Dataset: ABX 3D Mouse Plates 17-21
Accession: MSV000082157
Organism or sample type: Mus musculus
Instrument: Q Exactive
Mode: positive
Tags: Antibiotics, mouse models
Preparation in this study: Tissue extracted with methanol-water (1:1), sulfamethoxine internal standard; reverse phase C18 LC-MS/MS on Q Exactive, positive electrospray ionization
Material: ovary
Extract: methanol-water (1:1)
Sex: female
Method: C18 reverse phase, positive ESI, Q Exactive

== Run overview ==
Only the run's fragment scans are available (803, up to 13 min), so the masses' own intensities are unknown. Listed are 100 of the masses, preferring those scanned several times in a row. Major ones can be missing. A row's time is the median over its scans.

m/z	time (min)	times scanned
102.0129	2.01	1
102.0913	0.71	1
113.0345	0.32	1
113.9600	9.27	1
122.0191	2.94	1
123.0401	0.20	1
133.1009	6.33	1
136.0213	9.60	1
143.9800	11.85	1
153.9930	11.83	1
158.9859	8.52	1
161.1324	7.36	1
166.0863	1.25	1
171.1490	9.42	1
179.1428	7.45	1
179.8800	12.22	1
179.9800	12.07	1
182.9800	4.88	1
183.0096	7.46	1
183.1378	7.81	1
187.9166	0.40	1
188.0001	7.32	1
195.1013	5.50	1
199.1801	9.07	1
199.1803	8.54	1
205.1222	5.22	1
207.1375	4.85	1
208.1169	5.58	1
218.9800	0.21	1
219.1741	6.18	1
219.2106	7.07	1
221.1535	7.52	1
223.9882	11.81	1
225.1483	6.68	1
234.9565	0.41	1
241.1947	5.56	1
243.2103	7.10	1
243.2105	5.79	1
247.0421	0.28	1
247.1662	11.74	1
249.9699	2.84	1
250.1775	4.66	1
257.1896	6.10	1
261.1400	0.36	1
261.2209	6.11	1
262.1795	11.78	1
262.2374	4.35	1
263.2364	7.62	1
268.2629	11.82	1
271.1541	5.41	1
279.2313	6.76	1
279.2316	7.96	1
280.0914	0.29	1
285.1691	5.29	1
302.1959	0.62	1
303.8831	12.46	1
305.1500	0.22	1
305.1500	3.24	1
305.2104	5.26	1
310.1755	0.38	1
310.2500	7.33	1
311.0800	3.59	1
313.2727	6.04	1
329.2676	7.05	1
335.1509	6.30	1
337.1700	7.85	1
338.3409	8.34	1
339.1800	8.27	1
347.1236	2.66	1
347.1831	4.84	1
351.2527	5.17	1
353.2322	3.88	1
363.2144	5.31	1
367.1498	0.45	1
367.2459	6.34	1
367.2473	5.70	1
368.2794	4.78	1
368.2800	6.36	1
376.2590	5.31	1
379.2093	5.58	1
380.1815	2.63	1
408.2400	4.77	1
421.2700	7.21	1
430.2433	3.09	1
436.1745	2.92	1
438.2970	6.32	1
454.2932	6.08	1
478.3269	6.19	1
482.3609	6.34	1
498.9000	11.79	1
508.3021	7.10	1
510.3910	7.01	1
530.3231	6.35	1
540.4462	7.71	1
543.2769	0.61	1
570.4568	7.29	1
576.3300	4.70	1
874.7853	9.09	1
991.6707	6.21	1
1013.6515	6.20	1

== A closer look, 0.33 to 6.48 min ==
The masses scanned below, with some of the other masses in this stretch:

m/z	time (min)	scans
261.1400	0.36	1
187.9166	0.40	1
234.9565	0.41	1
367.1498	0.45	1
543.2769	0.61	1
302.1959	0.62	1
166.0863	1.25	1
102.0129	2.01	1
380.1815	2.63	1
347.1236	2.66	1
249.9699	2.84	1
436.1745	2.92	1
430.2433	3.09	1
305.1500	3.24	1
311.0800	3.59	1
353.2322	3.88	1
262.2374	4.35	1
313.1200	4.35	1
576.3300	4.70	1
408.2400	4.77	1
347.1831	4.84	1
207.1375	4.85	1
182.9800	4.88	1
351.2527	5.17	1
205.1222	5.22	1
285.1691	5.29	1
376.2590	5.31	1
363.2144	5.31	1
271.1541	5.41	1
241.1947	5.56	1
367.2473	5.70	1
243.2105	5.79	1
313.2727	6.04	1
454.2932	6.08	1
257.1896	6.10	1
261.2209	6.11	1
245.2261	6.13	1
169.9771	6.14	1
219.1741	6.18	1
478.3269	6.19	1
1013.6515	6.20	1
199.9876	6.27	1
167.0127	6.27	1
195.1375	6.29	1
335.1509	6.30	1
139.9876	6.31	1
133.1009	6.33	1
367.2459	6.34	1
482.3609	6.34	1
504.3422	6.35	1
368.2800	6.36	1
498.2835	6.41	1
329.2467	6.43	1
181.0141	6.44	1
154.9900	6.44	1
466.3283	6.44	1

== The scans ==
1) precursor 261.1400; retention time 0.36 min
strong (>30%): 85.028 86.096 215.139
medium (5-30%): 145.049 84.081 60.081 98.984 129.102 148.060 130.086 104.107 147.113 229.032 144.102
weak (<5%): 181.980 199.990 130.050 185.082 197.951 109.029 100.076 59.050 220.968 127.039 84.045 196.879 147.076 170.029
Low-mass fragments fit 144.102 C7H14NO2+, 104.107 C5H14NO+, 84.081 C5H10N+, 60.081 C3H10N+. No formula scored well. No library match.

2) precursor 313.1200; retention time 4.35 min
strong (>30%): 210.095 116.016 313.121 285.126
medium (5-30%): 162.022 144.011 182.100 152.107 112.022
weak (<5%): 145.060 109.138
Losses from the precursor: CO to 285.126. Low-mass fragments fit 152.107 C9H14NO+. Candidate ion formulas, none certain: C14H21N2O4S+ 0.12. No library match.

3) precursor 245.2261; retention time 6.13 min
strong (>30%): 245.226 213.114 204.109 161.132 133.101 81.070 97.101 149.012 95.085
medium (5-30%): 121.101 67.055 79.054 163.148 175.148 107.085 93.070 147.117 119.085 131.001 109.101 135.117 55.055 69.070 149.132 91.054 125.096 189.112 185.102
Ion formula C18H29+; adduct and structure open. Possibly formed in the source.
Annotated peaks: 245.226: C18H29+ (precursor) | 175.148: C13H19+ | 163.148: C12H19+ | 161.132: C12H17+ | 149.132: C11H17+ | 147.117: C11H15+ | 135.117: C10H15+ | 133.101: C10H13+ | 121.101: C9H13+ | 119.085: C9H11+ | 109.101: C8H13+ | 107.085: C8H11+ | 97.101: C7H13+ | 95.085: C7H11+ | 93.070: C7H9+ | 91.054: C7H7+ | 81.070: C6H9+ | 79.054: C6H7+ | 69.070: C5H9+ | 67.055: C5H7+ | 55.055: C4H7+

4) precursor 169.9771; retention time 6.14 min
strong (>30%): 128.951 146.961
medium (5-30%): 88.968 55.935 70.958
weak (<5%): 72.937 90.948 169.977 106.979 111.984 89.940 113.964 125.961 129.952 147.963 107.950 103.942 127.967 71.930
Reads as inorganic or metal-containing ion.

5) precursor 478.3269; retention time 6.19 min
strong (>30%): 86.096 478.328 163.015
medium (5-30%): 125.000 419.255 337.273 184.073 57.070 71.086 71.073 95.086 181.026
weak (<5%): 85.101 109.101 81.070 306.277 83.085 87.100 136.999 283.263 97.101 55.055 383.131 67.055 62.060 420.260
A weak lead: LPC 16:0, C24H50NO7P, [M+H-H2O]+.
Annotated peaks: 478.328: C24H49NO6P+ (precursor) | 419.255: C21H40O6P+ | 337.273: C21H37O3+ | 184.073: C5H15NO4P+ | 181.026: C5H10O5P+ | 163.015: C5H8O4P+ | 125.000: C2H6O4P+ | 109.101: C8H13+ | 95.086: C7H11+ | 86.096: C5H12N+ | 85.101: C6H13+ | 71.086: C5H11+ | 57.070: C4H9+

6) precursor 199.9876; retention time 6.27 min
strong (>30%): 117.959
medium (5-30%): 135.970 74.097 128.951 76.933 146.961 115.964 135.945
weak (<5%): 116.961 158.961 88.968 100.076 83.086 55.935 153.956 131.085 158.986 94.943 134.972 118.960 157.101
Reads as inorganic or metal-containing ion.

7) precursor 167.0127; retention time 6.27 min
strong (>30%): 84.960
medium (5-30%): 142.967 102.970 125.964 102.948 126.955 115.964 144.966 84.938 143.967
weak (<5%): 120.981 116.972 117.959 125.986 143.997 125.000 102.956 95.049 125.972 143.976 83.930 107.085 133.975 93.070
Reads as inorganic or metal-containing ion.

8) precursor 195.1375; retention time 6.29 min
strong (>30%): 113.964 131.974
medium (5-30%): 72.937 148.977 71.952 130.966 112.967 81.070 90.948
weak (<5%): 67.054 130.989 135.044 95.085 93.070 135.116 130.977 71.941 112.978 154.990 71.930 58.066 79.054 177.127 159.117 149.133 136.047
C12H19O2+; most likely C12H18O2 as [M+H]+. No structure assigned. Much of the strong signal is not assigned to this ion.

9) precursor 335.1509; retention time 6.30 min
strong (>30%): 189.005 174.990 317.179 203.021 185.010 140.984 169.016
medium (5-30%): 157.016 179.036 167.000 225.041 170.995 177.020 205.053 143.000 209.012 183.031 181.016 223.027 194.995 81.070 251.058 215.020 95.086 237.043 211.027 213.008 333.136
Probably not a sample metabolite as such: nickel adduct ion, NiC16H27N3O+.

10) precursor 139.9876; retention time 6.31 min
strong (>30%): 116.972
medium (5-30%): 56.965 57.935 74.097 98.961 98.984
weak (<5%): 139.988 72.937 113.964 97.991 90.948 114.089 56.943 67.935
Reads as inorganic or metal-containing ion.

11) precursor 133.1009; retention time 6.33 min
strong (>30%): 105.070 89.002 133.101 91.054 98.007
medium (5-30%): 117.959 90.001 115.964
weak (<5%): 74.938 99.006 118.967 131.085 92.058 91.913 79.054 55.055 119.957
Ion formula C10H13+; adduct and structure open.

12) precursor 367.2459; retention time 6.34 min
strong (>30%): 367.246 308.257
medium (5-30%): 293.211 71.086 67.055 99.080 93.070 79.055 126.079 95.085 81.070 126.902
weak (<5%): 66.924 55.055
Ion formula probably C21H35O5+. A better scan would help confirm this.
Annotated peaks: 367.246: C21H35O5+ (precursor) | 293.211: C18H29O3+ | 99.080: C6H11O+ | 95.085: C7H11+ | 93.070: C7H9+ | 81.070: C6H9+ | 79.055: C6H7+ | 71.086: C5H11+ | 67.055: C5H7+ | 55.055: C4H7+

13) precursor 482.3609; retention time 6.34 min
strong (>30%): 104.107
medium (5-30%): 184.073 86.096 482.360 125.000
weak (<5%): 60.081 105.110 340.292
[M+H]+ of LPC O-16:0, C24H52NO6P; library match, given at the level the spectrum supports. Class: ether lysophosphatidylcholine.
Annotated peaks: 482.360: C24H53NO6P+ (precursor) | 184.073: C5H15NO4P+ | 125.000: C2H6O4P+ | 104.107: C5H14NO+ | 86.096: C5H12N+ | 60.081: C3H10N+

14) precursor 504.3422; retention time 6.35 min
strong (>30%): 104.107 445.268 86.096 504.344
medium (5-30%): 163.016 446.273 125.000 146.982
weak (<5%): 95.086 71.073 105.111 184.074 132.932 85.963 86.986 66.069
Appears at about the same time as scan 13, and the two masses fit one molecule, C24H52NO6P, as [M+H]+ there and [M+Na]+ here. A weak lead: LPC O-16:0, C24H52NO6P, [M+Na]+.
Annotated peaks: 504.344: C24H52NNaO6P+ (precursor) | 445.268: C21H43NaO6P+ | 146.982: C2H5NaO4P+ | 104.107: C5H14NO+ | 86.096: C5H12N+

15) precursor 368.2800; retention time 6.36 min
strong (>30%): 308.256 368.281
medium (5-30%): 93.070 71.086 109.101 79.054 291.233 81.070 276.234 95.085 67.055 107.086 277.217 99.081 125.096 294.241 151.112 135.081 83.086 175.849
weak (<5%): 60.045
Ion formula C21H38NO4+; adduct and structure open.

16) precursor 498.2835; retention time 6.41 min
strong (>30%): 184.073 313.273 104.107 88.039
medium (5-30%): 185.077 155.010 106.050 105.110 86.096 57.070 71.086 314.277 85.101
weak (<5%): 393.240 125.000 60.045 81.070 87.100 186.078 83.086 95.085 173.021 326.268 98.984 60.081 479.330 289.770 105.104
A weak lead: LPS 16:0, C22H44NO9P, [M+H]+.
Annotated peaks: 393.240: C19H38O6P+ | 313.273: C19H37O3+ | 184.073: C5H15NO4P+ | 155.010: C3H8O5P+ | 125.000: C2H6O4P+ | 106.050: C3H8NO3+ | 104.107: C5H14NO+ | 88.039: C3H6NO2+ | 86.096: C5H12N+ | 85.101: C6H13+ | 83.086: C6H11+ | 81.070: C6H9+ | 71.086: C5H11+ | 60.045: C2H6NO+ | 57.070: C4H9+

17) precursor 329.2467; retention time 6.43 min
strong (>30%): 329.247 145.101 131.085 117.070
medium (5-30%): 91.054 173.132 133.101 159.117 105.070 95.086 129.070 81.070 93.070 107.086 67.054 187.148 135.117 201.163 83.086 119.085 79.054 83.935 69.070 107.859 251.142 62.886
Probably FA 22:5;O, C22H34O3, as [M+H-H2O]+.
Annotated peaks: 329.247: C22H33O2+ (precursor) | 201.163: C15H21+ | 187.148: C14H19+ | 173.132: C13H17+ | 159.117: C12H15+ | 145.101: C11H13+ | 135.117: C10H15+ | 133.101: C10H13+ | 131.085: C10H11+ | 129.070: C10H9+ | 119.085: C9H11+ | 117.070: C9H9+ | 107.086: C8H11+ | 105.070: C8H9+ | 95.086: C7H11+ | 93.070: C7H9+ | 91.054: C7H7+ | 83.086: C6H11+ | 81.070: C6H9+ | 79.054: C6H7+ | 69.070: C5H9+ | 67.054: C5H7+

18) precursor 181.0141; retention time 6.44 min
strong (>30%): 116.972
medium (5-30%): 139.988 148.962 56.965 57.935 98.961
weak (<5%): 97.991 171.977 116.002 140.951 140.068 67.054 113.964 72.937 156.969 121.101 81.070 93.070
Reads as inorganic or metal-containing ion.

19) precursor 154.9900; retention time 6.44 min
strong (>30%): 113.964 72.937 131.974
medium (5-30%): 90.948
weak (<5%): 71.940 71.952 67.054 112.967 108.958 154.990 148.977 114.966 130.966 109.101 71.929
Reads as inorganic or metal-containing ion.

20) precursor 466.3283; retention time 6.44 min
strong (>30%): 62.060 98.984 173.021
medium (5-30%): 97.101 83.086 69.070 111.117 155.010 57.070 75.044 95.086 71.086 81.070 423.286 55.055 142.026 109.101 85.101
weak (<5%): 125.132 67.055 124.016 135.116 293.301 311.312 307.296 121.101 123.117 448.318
C23H49NO6P+; most likely C23H48NO6P as [M+H]+. No structure assigned. Likely class: Glycerophospholipids.
Annotated peaks: 423.286: C21H44O6P+ | 173.021: C3H10O6P+ | 155.010: C3H8O5P+ | 142.026: C2H9NO4P+ | 111.117: C8H15+ | 109.101: C8H13+ | 98.984: H4O4P+ | 97.101: C7H13+ | 95.086: C7H11+ | 85.101: C6H13+ | 83.086: C6H11+ | 81.070: C6H9+ | 75.044: C3H7O2+ | 71.086: C5H11+ | 69.070: C5H9+ | 62.060: C2H8NO+ | 57.070: C4H9+ | 55.055: C4H7+

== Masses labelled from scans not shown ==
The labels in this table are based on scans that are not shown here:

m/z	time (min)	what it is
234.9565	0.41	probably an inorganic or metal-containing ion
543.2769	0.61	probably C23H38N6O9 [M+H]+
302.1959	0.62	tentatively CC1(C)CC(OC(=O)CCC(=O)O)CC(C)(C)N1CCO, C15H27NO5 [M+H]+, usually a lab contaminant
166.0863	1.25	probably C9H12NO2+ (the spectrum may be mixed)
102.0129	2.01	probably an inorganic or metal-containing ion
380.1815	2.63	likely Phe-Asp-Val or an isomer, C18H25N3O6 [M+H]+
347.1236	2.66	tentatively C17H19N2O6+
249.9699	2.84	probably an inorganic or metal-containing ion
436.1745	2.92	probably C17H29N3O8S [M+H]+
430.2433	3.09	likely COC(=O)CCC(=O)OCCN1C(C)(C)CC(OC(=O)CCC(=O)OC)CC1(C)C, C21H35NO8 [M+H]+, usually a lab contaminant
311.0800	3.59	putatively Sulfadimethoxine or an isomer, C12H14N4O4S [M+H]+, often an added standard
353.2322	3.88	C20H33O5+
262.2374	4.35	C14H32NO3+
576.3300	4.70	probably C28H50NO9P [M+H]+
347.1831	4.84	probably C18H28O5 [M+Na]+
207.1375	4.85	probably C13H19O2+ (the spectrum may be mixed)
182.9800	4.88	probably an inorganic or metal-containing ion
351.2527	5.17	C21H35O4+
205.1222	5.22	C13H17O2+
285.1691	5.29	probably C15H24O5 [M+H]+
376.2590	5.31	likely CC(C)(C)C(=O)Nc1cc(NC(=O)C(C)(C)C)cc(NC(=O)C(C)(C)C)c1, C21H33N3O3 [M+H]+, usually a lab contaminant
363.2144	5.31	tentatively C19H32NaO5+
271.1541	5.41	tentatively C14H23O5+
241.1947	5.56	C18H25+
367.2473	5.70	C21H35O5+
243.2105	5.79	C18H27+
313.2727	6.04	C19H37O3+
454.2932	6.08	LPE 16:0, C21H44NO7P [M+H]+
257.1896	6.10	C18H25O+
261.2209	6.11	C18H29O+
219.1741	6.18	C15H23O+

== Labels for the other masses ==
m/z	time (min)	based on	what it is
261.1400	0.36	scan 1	not assigned
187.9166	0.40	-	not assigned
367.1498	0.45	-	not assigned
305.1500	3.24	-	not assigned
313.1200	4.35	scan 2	not assigned
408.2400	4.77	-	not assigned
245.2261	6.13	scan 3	C18H29+
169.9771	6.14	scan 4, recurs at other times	probably an inorganic or metal-containing ion (perhaps background, or a peak's tail)
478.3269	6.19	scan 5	tentatively LPC 16:0, C24H50NO7P [M+H-H2O]+
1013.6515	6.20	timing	probably [2M+Na]+ of the molecule that gives 478.3269 (tentatively LPC 16:0)
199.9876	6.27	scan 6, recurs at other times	probably an inorganic or metal-containing ion (perhaps background, or a peak's tail)
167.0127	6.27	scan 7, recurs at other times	probably an inorganic or metal-containing ion (perhaps background, or a peak's tail)
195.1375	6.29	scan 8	probably C12H18O2 [M+H]+ (the spectrum may be mixed)
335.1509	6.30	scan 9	probably a nickel adduct ion
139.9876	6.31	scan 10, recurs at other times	probably an inorganic or metal-containing ion (perhaps background, or a peak's tail)
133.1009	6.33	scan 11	probably C10H13+
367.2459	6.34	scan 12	tentatively C21H35O5+
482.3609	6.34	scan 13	putatively LPC O-16:0, C24H52NO6P [M+H]+
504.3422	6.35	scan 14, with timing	probably [M+Na]+ of the molecule that gives 482.3609 (putatively LPC O-16:0)
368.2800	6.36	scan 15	probably C21H38NO4+
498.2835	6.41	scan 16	tentatively LPS 16:0, C22H44NO9P [M+H]+
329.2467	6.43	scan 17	likely FA 22:5;O, C22H34O3 [M+H-H2O]+
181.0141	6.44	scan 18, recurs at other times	probably an inorganic or metal-containing ion (perhaps background, or a peak's tail)
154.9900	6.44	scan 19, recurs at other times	probably an inorganic or metal-containing ion (perhaps background, or a peak's tail)
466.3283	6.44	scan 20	probably C23H48NO6P [M+H]+

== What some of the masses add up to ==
- At 6.19 min, 2 masses probably come from one molecule, tentatively LPC 16:0 (C24H50NO7P): 478.3269 [M+H-H2O]+ and 1013.6515 [2M+Na]+.
- At 6.34 min, 2 masses probably come from one molecule, putatively LPC O-16:0 (C24H52NO6P): 482.3609 [M+H]+ and 504.3422 [M+Na]+.